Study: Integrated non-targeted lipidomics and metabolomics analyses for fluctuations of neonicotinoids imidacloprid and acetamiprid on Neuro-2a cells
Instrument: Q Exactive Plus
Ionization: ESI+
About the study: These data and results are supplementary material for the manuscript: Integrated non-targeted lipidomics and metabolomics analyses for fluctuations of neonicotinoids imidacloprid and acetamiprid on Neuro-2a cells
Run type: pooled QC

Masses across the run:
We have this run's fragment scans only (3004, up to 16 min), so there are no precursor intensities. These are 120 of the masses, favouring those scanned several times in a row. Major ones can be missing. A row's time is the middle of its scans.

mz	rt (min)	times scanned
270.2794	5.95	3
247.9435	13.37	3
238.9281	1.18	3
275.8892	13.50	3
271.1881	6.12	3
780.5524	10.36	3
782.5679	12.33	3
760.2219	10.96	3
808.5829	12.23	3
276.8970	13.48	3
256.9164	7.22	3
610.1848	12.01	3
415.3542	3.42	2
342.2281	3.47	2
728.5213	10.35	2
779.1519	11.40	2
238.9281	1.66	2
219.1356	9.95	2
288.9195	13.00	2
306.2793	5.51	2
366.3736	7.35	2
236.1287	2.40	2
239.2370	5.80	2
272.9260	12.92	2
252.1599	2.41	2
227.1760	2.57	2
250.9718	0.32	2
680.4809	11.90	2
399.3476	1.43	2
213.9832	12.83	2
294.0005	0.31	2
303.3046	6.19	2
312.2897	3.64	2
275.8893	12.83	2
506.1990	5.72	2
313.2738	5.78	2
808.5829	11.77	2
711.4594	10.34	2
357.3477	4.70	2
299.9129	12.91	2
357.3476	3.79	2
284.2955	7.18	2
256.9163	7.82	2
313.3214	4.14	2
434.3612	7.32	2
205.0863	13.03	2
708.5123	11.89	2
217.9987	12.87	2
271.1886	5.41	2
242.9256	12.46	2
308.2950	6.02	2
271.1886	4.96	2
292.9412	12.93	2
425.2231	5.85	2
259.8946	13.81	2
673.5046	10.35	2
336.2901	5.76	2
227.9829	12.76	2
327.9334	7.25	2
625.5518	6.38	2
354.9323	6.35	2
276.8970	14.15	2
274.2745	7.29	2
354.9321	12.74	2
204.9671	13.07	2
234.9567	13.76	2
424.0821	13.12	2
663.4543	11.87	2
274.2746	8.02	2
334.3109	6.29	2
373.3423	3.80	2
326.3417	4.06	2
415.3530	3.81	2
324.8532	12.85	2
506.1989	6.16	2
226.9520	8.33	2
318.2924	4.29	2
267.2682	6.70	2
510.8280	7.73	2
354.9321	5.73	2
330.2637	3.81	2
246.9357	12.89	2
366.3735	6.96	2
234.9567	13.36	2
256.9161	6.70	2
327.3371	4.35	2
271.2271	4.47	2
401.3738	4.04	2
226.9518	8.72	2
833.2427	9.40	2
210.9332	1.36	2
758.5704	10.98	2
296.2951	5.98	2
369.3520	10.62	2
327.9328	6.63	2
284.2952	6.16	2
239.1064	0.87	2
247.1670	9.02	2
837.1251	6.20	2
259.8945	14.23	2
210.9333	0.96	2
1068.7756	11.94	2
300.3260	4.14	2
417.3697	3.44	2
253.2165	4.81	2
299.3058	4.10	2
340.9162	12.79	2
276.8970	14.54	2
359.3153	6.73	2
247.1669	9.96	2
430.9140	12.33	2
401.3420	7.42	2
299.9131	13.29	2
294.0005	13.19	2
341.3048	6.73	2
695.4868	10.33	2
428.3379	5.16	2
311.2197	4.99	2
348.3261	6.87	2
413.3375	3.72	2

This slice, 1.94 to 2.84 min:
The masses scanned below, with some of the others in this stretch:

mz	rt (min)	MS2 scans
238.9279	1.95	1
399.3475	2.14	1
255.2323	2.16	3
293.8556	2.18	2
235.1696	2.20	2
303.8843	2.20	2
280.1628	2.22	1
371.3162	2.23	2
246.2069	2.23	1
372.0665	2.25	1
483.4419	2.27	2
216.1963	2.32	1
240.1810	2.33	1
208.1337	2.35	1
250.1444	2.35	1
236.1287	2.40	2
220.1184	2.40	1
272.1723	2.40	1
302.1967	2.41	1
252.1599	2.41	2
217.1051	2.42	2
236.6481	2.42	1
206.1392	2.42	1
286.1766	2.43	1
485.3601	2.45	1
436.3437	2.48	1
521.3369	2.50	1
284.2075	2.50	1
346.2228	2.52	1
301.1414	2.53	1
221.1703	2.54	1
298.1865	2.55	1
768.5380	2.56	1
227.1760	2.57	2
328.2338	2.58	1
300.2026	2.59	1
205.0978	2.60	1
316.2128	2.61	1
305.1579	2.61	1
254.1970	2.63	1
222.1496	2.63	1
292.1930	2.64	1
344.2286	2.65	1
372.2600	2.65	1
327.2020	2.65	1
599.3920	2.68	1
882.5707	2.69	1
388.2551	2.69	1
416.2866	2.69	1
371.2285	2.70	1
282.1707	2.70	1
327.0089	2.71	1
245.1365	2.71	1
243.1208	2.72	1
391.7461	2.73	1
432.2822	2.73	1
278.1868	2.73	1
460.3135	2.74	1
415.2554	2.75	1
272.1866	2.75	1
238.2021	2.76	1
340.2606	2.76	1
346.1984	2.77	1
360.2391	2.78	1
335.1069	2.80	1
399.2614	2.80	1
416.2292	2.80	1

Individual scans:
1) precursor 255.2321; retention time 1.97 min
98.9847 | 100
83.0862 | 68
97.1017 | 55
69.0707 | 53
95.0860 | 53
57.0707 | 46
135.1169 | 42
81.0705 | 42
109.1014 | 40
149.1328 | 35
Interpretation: The ion is C16H31O2+. Estimated probability 1.00.
Peaks:
  57.0707: C4H9+
  69.0707: C5H9+
  81.0705: C6H9+
  83.0862: C6H11+
  95.0860: C7H11+
  97.1017: C7H13+
  109.1014: C8H13+
  135.1169: C10H15+

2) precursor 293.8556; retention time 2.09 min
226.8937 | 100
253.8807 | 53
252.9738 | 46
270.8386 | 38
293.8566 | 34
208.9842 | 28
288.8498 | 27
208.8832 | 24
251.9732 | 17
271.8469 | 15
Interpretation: Likely inorganic or metal-containing ion. Estimated probability 0.80.

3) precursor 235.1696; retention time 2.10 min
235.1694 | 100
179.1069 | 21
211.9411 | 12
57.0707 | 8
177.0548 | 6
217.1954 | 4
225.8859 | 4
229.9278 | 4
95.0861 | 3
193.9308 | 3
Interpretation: Ion C15H23O2+, likely [M+H]+ of C15H22O2; structure open.

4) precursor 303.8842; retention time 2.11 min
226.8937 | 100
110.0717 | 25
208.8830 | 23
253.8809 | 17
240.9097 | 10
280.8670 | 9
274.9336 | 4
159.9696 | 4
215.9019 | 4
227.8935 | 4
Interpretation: Likely inorganic or metal-containing ion. Estimated probability 0.80.

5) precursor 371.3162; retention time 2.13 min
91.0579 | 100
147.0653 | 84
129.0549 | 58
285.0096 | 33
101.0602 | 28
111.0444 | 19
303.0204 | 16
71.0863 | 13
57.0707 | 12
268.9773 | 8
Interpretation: The ion is C22H43O4+. Estimated probability 1.00.
Peaks:
  57.0707: C4H9+
  71.0863: C5H11+
  101.0602: C5H9O2+
  111.0444: C6H7O2+
  129.0549: C6H9O3+
  147.0653: C6H11O4+

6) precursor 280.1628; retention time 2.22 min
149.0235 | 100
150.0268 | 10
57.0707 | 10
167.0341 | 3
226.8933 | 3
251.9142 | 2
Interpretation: Tentative composition C16H23O4+. The selected precursor is its M+1 isotope peak. Estimated probability 0.86.

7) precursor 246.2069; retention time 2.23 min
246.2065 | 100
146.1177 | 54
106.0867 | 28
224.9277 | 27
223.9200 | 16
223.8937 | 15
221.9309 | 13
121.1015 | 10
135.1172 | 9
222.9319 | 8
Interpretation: Ion C13H28NO3+, likely [M+H]+ of C13H27NO3; structure open. Estimated probability 0.76.
Chance of each structure for C13H27NO3 [M+H]+:
  0.33 CC(C)(O)CON1C(C)(C)CC(O)CC1(C)C
  0.05 CC1(C)CC(O)CC(C)(C)N1CCOCCO (in silico)
  0.62 something else
Peaks:
  106.0867: C4H12NO2+
  121.1015: C9H13+
  135.1172: C10H15+
  146.1177: C7H16NO2+
  246.2065: C13H28NO3+ (precursor)

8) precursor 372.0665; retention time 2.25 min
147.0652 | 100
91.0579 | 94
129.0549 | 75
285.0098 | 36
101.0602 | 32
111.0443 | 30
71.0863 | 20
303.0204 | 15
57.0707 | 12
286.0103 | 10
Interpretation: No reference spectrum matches. Formula candidates: C15H19NO6PS+, score 0.74. If right, neutral C15H18NO6PS, [M+H]+. Assuming C15H19NO6PS+: fragments: 129.0549 C6H9O3+, 111.0443 C6H7O2+, 101.0602 C5H9O2+, 91.0579 C4H11S+, 71.0863 C5H11+, 57.0707 C4H9+.

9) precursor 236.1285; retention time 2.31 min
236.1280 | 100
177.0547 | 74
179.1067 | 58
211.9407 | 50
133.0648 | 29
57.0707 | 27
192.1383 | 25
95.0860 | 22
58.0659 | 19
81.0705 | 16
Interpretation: Tentative composition C13H18NO3+. The call may need more than this one scan. Estimated probability 0.74.
Peaks:
  57.0707: C4H9+
  58.0659: C3H8N+
  81.0705: C6H9+
  95.0860: C7H11+
  133.0648: C9H9O+
  177.0547: C10H9O3+ loss of C3H9N
  179.1067: C11H15O2+ loss of C2H3NO
  192.1383: C12H18NO+ loss of CO2
  236.1280: C13H18NO3+ (precursor)

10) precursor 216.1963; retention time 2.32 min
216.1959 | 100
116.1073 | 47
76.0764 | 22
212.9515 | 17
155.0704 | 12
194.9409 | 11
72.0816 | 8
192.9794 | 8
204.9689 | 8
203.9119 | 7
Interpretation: Ion C12H26NO2+, likely [M+H]+ of C12H25NO2; structure open. Estimated probability 0.75.
Chance of each structure for C12H25NO2 [M+H]+:
  0.07 1-(3-hydroxypropyl)-2,2,6,6-tetramethylpiperidin-4-ol, CC1(C)CC(O)CC(C)(C)N1CCCO (in silico)
  0.07 1-(2-hydroxypropyl)-2,2,6,6-tetramethylpiperidin-4-ol, CC(O)CN1C(C)(C)CC(O)CC1(C)C
  0.86 something else
Peaks:
  72.0816: C4H10N+
  76.0764: C3H10NO+
  116.1073: C6H14NO+
  216.1959: C12H26NO2+ (precursor)

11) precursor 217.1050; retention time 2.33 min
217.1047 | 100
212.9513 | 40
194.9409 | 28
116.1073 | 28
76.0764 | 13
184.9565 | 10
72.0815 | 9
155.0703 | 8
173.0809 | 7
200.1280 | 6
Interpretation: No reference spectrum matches. No confident formula. Small ions: 76.0764 C3H10NO+, 72.0815 C4H10N+.

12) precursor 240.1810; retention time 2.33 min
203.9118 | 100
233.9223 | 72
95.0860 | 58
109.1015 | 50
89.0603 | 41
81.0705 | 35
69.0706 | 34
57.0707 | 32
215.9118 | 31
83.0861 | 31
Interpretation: Tentative composition C10H26NO5+. This scan alone may not settle the call. Estimated probability 0.81.
Peaks:
  57.0707: C4H9+
  69.0706: C5H9+
  81.0705: C6H9+
  83.0861: C6H11+
  89.0603: C4H9O2+
  95.0860: C7H11+
  109.1015: C8H13+

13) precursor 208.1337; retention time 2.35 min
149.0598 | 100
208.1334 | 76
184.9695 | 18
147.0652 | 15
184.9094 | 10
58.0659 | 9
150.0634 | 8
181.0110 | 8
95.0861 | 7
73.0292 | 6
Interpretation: Tentative composition C12H18NO2+. Estimated probability 0.50.
Peaks:
  58.0659: C3H8N+
  73.0292: C3H5O2+
  95.0861: C7H11+
  149.0598: C9H9O2+ loss of C3H9N
  208.1334: C12H18NO2+ (precursor)

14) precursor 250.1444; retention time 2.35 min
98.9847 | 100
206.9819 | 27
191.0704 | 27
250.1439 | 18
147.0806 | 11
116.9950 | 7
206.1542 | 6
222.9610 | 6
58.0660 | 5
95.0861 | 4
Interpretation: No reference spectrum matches. No confident formula. Losses from the precursor: C3H9N to 191.0704. Small ions: 58.0660 C3H8N+.

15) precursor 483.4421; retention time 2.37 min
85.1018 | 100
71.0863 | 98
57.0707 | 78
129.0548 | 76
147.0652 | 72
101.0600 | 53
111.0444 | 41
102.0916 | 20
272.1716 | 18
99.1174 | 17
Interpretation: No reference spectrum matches. No confident formula. Small ions: 111.0444 C6H7O2+, 101.0600 C5H9O2+, 99.1174 C7H15+, 85.1018 C6H13+, 71.0863 C5H11+, 57.0707 C4H9+.

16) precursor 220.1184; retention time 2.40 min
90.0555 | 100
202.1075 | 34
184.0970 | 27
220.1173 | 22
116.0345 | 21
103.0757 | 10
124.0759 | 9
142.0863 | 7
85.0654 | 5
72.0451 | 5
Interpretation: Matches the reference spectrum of pantothenic acid. Formula C9H17NO5, ion [M+H]+, structure CC(C)(CO)C(O)C(=O)NCCC(=O)O.
Peaks:
  72.0451: C3H6NO+
  85.0654: C5H9O+
  90.0555: C3H8NO2+
  103.0757: C5H11O2+ (*C(O)C(C)(C)CO)
  116.0345: C4H6NO3+ (*C(=O)NCCC(=O)O)
  124.0759: C7H10NO+
  142.0863: C7H12NO2+ loss of C2H6O3
  184.0970: C9H14NO3+ loss of 2 H2O
  202.1075: C9H16NO4+ loss of H2O
  220.1173: C9H18NO5+ (precursor)

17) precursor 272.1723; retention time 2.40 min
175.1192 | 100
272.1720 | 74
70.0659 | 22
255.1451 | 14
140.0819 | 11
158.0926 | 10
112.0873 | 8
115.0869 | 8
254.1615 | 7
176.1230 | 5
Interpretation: The ion is C11H22N5O3+. Estimated probability 1.00.
Peaks:
  70.0659: C4H8N+
  112.0873: C5H10N3+
  115.0869: C5H11N2O+
  140.0819: C6H10N3O+
  158.0926: C6H12N3O2+
  175.1192: C6H15N4O2+ loss of C5H7NO
  254.1615: C11H20N5O2+ loss of H2O
  255.1451: C11H19N4O3+ loss of NH3
  272.1720: C11H22N5O3+ (precursor)

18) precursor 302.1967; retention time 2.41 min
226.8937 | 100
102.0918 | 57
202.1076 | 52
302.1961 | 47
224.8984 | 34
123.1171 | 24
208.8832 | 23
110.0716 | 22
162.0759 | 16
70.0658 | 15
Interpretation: The ion is C15H28NO5+. This scan alone may not settle the call. Estimated probability 0.97.
Peaks:
  70.0658: C4H8N+
  102.0918: C5H12NO+
  123.1171: C9H15+
  162.0759: C6H12NO4+
  202.1076: C9H16NO4+
  302.1961: C15H28NO5+ (precursor)

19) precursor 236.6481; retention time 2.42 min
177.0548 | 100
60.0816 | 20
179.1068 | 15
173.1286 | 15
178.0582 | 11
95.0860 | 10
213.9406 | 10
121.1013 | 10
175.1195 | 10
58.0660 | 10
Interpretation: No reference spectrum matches. No confident formula.

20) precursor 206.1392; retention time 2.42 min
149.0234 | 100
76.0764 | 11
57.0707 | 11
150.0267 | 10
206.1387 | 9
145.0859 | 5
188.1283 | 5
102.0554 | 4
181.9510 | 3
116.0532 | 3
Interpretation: The ion is C9H20NO4+. Much of the strong signal is not assigned to this ion.

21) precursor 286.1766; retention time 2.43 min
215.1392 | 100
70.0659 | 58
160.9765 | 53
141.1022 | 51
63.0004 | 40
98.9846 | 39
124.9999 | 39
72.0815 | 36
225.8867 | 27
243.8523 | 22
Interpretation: Ion C13H24N3O4+, likely [M+H]+ of C13H23N3O4; structure open. Estimated probability 0.97.
Chance of each structure for C13H23N3O4 [M+H]+:
  0.10 Ala-Pro-Val, CC(N)C(=O)N1CCCC1C(=O)NC(C(=O)O)C(C)C
  0.90 something else
Peaks:
  70.0659: C4H8N+
  72.0815: C4H10N+
  141.1022: C7H13N2O+
  215.1392: C10H19N2O3+ loss of C3H5NO

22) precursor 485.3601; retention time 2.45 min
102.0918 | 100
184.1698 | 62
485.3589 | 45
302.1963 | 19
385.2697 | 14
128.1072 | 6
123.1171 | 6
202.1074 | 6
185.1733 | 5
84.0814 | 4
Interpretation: Ion C26H49N2O6+, likely [M+H]+ of C26H48N2O6; structure open. Estimated probability 0.98. Likely class: Piperidines.
Chance of each structure for C26H48N2O6 [M+H]+:
  0.49 CC1(C)CC(OC(=O)CCC(=O)OC2CC(C)(C)N(CCO)C(C)(C)C2)CC(C)(C)N1CCO
  0.05 CCON1C(C)(C)CC(OC(=O)CCC(=O)OC2CC(C)(C)N(OCC)C(C)(C)C2)CC1(C)C
  0.46 something else
Peaks:
  102.0918: C5H12NO+
  123.1171: C9H15+
  128.1072: C7H14NO+
  184.1698: C11H22NO+
  202.1074: C9H16NO4+
  302.1963: C15H28NO5+
  385.2697: C20H37N2O5+
  485.3589: C26H49N2O6+ (precursor)

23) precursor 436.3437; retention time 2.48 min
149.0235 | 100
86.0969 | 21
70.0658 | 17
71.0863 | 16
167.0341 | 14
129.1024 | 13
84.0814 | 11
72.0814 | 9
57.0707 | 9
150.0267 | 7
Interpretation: The ion is C26H46NO4+. Estimated probability 0.99.
Peaks:
  57.0707: C4H9+
  71.0863: C5H11+
  149.0235: C8H5O3+
  167.0341: C8H7O4+

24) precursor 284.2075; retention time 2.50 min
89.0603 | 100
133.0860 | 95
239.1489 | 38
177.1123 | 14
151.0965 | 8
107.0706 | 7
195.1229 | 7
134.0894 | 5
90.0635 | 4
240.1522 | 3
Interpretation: Tentatively 3,6,9,12,15-Pentaoxaheptadecan-1-ol, CCOCCOCCOCCOCCOCCO (C12H26O6, [M+NH4]+). Estimated probability 0.54. Likely class: Organooxygen compounds.
Chance of each structure for C12H26O6 [M+NH4]+:
  0.54 3,6,9,12,15-Pentaoxaheptadecan-1-ol, CCOCCOCCOCCOCCOCCO
  0.46 something else
Peaks:
  89.0603: C4H9O2+
  107.0706: C4H11O3+
  133.0860: C6H13O3+
  151.0965: C6H15O4+
  195.1229: C8H19O5+ loss of C4H11NO
  239.1489: C10H23O6+ loss of C2H7N

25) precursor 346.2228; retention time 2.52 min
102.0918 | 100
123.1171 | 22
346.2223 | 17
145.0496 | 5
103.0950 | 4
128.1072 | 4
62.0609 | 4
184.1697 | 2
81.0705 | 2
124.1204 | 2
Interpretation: Ion C17H32NO6+, likely [M+H]+ of C17H31NO6; structure open. Estimated probability 0.99.
Chance of each structure for C17H31NO6 [M+H]+:
  0.16 CC1(C)CC(OC(=O)CCC(=O)OCCO)CC(C)(C)N1CCO (in silico)
  0.05 CC1(C)CC(OCCOC(=O)CCC(=O)O)CC(C)(C)N1CCO (in silico)
  0.79 something else
Peaks:
  102.0918: C5H12NO+
  123.1171: C9H15+
  128.1072: C7H14NO+
  145.0496: C6H9O4+
  346.2223: C17H32NO6+ (precursor)

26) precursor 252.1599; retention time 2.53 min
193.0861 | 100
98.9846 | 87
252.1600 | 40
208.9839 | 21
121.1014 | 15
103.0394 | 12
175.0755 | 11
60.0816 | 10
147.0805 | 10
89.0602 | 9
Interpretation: The ion is C14H22NO3+. Estimated probability 0.91.
Peaks:
  60.0816: C3H10N+
  103.0394: C4H7O3+
  121.1014: C9H13+
  147.0805: C10H11O+
  175.0755: C11H11O2+
  193.0861: C11H13O3+ loss of C3H9N
  252.1600: C14H22NO3+ (precursor)

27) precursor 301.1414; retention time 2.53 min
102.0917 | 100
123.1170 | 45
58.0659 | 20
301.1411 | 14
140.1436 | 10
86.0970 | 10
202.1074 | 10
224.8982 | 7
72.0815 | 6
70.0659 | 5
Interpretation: Tentative composition C16H22NaO4+. Another ion of the same compound would help confirm this. Much of the strong signal is not assigned to this ion.

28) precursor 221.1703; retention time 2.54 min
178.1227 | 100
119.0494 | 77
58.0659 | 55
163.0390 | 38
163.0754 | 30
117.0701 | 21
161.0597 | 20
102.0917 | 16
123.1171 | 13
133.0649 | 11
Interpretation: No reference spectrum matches. No confident formula. Small ions: 102.0917 C5H12NO+, 58.0659 C3H8N+.

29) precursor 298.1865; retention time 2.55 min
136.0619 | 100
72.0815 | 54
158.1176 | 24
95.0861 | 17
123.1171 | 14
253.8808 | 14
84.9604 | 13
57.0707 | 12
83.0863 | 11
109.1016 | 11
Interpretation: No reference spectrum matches. No confident formula. Small ions: 95.0861 C7H11+, 83.0863 C6H11+, 72.0815 C4H10N+, 57.0707 C4H9+.

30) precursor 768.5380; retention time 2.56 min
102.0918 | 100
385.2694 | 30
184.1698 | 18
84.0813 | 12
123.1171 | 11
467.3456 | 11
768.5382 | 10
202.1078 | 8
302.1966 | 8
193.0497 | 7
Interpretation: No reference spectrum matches. No confident formula. Small ions: 123.1171 C9H15+, 102.0918 C5H12NO+, 84.0813 C5H10N+.

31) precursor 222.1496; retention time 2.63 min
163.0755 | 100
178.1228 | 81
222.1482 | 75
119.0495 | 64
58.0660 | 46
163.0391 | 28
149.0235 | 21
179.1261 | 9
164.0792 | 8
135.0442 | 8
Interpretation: The ion is C13H20NO2+. Estimated probability 0.93.
Peaks:
  58.0660: C3H8N+
  119.0495: C8H7O+
  135.0442: C8H7O2+ loss of C5H13N
  163.0755: C10H11O2+ loss of C3H9N
  178.1228: C11H16NO+ loss of C2H4O
  222.1482: C13H20NO2+ (precursor)

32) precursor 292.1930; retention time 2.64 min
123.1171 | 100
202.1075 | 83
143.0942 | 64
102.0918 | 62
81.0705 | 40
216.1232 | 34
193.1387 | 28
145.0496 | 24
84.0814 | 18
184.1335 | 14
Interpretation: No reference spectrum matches. No confident formula. Small ions: 102.0918 C5H12NO+, 84.0814 C5H10N+, 81.0705 C6H9+. Possible markers: 84.0814 (lysine or pipecolate immonium).

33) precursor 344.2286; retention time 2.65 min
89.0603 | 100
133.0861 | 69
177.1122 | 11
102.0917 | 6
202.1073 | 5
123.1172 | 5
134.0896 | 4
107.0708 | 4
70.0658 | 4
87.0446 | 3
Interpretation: Best structure, with high confidence: heptaethylene glycol, OCCOCCOCCOCCOCCOCCOCCO (C14H30O8, [M+NH4]+). Estimated probability 0.94.
Chance of each structure for C14H30O8 [M+NH4]+:
  0.94 heptaethylene glycol, OCCOCCOCCOCCOCCOCCOCCO
  0.06 something else
Peaks:
  89.0603: C4H9O2+ (*CCOCCO)
  123.1172: C9H15+
  133.0861: C6H13O3+ (*CCOCCOCCO)
  177.1122: C8H17O4+ (*CCOCCOCCOCCO)

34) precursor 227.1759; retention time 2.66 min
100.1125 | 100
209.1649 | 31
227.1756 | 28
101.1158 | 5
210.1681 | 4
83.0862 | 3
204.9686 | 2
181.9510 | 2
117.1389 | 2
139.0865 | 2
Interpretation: The ion is C12H23N2O2+. Estimated probability 1.00.
Peaks:
  100.1125: C6H14N+
  209.1649: C12H21N2O+ loss of H2O
  227.1756: C12H23N2O2+ (precursor)

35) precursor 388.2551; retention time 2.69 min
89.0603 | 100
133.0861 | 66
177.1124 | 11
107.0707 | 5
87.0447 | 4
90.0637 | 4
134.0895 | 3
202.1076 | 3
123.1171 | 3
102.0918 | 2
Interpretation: Best structure, with high confidence: Octaethylene glycol, OCCOCCOCCOCCOCCOCCOCCOCCO (C16H34O9, [M+NH4]+). Estimated probability 0.91.
Chance of each structure for C16H34O9 [M+NH4]+:
  0.91 Octaethylene glycol, OCCOCCOCCOCCOCCOCCOCCOCCO
  0.09 something else
Peaks:
  89.0603: C4H9O2+ (*CCOCCO)
  107.0707: C4H11O3+ (*OCCOCCO)
  133.0861: C6H13O3+ (*CCOCCOCCO)
  177.1124: C8H17O4+ (*CCOCCOCCOCCO)

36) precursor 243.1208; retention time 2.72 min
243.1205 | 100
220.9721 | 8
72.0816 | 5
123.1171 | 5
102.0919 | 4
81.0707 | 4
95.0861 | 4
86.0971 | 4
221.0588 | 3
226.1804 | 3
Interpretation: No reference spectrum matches. No confident formula. Small ions: 102.0919 C5H12NO+, 86.0971 C5H12N+, 81.0707 C6H9+, 72.0816 C4H10N+. Possible markers: 86.0971 (leucine or isoleucine immonium).

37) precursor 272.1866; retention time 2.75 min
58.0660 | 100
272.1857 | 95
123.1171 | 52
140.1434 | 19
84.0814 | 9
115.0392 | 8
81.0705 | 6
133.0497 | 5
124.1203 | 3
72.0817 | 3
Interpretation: Ion C14H26NO4+, likely [M+H]+ of C14H25NO4; structure open. Estimated probability 0.98.
Chance of each structure for C14H25NO4 [M+H]+:
  0.25 COC(=O)CCC(=O)OC1CC(C)(C)NC(C)(C)C1
  0.23 CC1(C)CC(OC(=O)CCCC(=O)O)CC(C)(C)N1
  0.04 CC(CC(=O)OC1CC(C)(C)NC(C)(C)C1)C(=O)O
  0.48 something else
Peaks:
  58.0660: C3H8N+
  81.0705: C6H9+
  84.0814: C5H10N+
  115.0392: C5H7O3+
  123.1171: C9H15+
  133.0497: C5H9O4+
  140.1434: C9H18N+
  272.1857: C14H26NO4+ (precursor)

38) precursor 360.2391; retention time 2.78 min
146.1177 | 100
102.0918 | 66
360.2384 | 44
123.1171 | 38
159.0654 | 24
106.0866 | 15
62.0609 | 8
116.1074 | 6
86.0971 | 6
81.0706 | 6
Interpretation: Ion C18H34NO6+, likely [M+H]+ of C18H33NO6; structure open. Estimated probability 0.97.
Chance of each structure for C18H33NO6 [M+H]+:
  0.04 COC(=O)CCC(=O)OC1CC(C)(C)N(OCC(C)(C)O)C(C)(C)C1
  0.03 CC(C)(O)CON1C(C)(C)CC(OC(=O)CCCC(=O)O)CC1(C)C
  0.03 CC1(C)CC(O)CC(C)(C)N1CCOCCOC(=O)CCCC(=O)O (in silico)
  0.90 something else
Peaks:
  62.0609: C2H8NO+
  81.0706: C6H9+
  86.0971: C5H12N+
  102.0918: C5H12NO+
  106.0866: C4H12NO2+
  116.1074: C6H14NO+
  123.1171: C9H15+
  146.1177: C7H16NO2+
  159.0654: C7H11O4+
  360.2384: C18H34NO6+ (precursor)

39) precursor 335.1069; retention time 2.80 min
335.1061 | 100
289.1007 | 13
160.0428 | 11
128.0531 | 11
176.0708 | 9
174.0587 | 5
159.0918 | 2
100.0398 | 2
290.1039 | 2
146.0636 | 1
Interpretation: Putatively Penicillin G (C16H18N2O4S, [M+H]+): CC1(C)SC2C(NC(=O)Cc3ccccc3)C(=O)N2C1C(=O)O.
Peaks:
  100.0398: C4H6NO2+
  128.0531: C6H10NS+
  146.0636: C6H12NOS+
  159.0918: C10H11N2+
  160.0428: C6H10NO2S+
  174.0587: C7H12NO2S+
  176.0708: C10H10NO2+
  289.1007: C15H17N2O2S+ loss of CH2O2
  335.1061: C16H19N2O4S+ (precursor)

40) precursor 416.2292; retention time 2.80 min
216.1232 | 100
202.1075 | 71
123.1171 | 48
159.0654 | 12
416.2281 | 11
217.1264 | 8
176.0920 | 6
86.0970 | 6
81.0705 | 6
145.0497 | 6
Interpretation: Ion C20H34NO8+, likely [M+H]+ of C20H33NO8; structure open. Estimated probability 0.96.
Peaks:
  81.0705: C6H9+
  86.0970: C5H12N+
  123.1171: C9H15+
  145.0497: C6H9O4+
  159.0654: C7H11O4+
  176.0920: C7H14NO4+
  202.1075: C9H16NO4+
  216.1232: C10H18NO4+
  416.2281: C20H34NO8+ (precursor)

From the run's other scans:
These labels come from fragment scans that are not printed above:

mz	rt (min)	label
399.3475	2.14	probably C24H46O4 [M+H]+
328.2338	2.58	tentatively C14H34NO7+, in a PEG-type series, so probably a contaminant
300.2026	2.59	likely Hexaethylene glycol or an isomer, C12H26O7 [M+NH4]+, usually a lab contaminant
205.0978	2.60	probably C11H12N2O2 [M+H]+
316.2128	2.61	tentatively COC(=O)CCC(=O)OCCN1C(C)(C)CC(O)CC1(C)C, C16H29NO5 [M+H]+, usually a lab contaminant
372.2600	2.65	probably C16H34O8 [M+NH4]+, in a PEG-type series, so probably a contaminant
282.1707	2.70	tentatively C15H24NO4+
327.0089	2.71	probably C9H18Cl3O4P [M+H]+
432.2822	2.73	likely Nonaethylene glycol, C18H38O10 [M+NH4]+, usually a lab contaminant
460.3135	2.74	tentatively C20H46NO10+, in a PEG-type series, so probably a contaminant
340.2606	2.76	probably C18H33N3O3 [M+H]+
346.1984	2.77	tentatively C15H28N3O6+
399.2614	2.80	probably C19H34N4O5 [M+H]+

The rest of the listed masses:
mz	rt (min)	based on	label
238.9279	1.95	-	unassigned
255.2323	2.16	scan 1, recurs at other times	C16H31O2+ (perhaps background, or a peak's tail)
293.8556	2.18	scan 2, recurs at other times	probably an inorganic or metal-containing ion (perhaps background, or a peak's tail)
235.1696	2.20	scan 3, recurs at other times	probably C15H22O2 [M+H]+ (perhaps background, or a peak's tail)
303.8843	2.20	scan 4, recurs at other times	probably an inorganic or metal-containing ion (perhaps background, or a peak's tail)
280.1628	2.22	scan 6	perhaps an isotope peak of C16H23O4+
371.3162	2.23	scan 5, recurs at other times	C22H43O4+ (perhaps background, or a peak's tail)
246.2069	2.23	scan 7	probably C13H27NO3 [M+H]+
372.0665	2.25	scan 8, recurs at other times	unassigned (perhaps background, or a peak's tail)
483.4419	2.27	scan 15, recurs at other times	unassigned (perhaps background, or a peak's tail)
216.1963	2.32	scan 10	probably C12H25NO2 [M+H]+
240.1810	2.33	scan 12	tentatively C10H26NO5+, in a PEG-type series, so probably a contaminant
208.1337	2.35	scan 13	tentatively C12H18NO2+
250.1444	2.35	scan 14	unassigned
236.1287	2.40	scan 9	tentatively C13H18NO3+
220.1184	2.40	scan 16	putatively pantothenic acid, C9H17NO5 [M+H]+
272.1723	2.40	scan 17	C11H22N5O3+
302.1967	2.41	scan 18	probably C15H28NO5+
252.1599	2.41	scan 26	C14H22NO3+
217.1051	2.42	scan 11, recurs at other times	unassigned (perhaps background, or a peak's tail)
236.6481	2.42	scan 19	unassigned
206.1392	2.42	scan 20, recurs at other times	probably C9H20NO4+ (the spectrum may be mixed) (perhaps background, or a peak's tail)
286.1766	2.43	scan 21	probably C13H23N3O4 [M+H]+
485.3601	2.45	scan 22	probably C26H48N2O6 [M+H]+
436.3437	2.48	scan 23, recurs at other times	C26H46NO4+ (perhaps background, or a peak's tail)
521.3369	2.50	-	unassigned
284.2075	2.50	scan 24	tentatively 3,6,9,12,15-Pentaoxaheptadecan-1-ol, C12H26O6 [M+NH4]+, usually a lab contaminant
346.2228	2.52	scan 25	probably C17H31NO6 [M+H]+
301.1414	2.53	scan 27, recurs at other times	tentatively C16H22NaO4+ (the spectrum may be mixed) (perhaps background, or a peak's tail)
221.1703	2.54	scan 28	unassigned
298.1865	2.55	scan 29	unassigned
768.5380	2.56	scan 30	unassigned
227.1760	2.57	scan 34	C12H23N2O2+
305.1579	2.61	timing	probably [M+Na]+ of the molecule that gives 300.2026 (likely Hexaethylene glycol or an isomer), usually a lab contaminant
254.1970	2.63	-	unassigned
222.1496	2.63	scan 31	C13H20NO2+
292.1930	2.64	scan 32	unassigned
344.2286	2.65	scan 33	heptaethylene glycol, C14H30O8 [M+NH4]+, usually a lab contaminant
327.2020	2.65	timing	probably [M+H]+ of the molecule that gives 344.2286 (heptaethylene glycol), usually a lab contaminant
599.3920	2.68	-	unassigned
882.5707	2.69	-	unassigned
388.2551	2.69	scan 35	Octaethylene glycol, C16H34O9 [M+NH4]+, usually a lab contaminant
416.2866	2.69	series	likely a PEG-type polymer or detergent, in a series with steps of C2H4O
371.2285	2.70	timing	probably [M+H]+ of the molecule that gives 388.2551 (Octaethylene glycol), usually a lab contaminant
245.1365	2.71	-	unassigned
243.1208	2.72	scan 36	unassigned
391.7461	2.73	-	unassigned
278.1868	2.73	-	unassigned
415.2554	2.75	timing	probably [M+H]+ of the molecule that gives 432.2822 (likely Nonaethylene glycol), usually a lab contaminant
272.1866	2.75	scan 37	probably C14H25NO4 [M+H]+
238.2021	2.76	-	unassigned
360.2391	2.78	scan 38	probably C18H33NO6 [M+H]+
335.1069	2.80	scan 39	putatively Penicillin G, C16H18N2O4S [M+H]+
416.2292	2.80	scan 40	probably C20H33NO8 [M+H]+

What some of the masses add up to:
- At 2.59 min, 2 masses probably come from one molecule, likely Hexaethylene glycol or an isomer (C12H26O7), usually a lab contaminant: 300.2026 [M+NH4]+ and 305.1579 [M+Na]+.
- At 2.65 min, 2 masses probably come from one molecule, heptaethylene glycol (C14H30O8), usually a lab contaminant: 344.2286 [M+NH4]+ and 327.2020 [M+H]+.
- At 2.69 min, 2 masses probably come from one molecule, Octaethylene glycol (C16H34O9), usually a lab contaminant: 388.2551 [M+NH4]+ and 371.2285 [M+H]+.
- At 2.73 min, 2 masses probably come from one molecule, likely Nonaethylene glycol (C18H38O10), usually a lab contaminant: 432.2822 [M+NH4]+ and 415.2554 [M+H]+.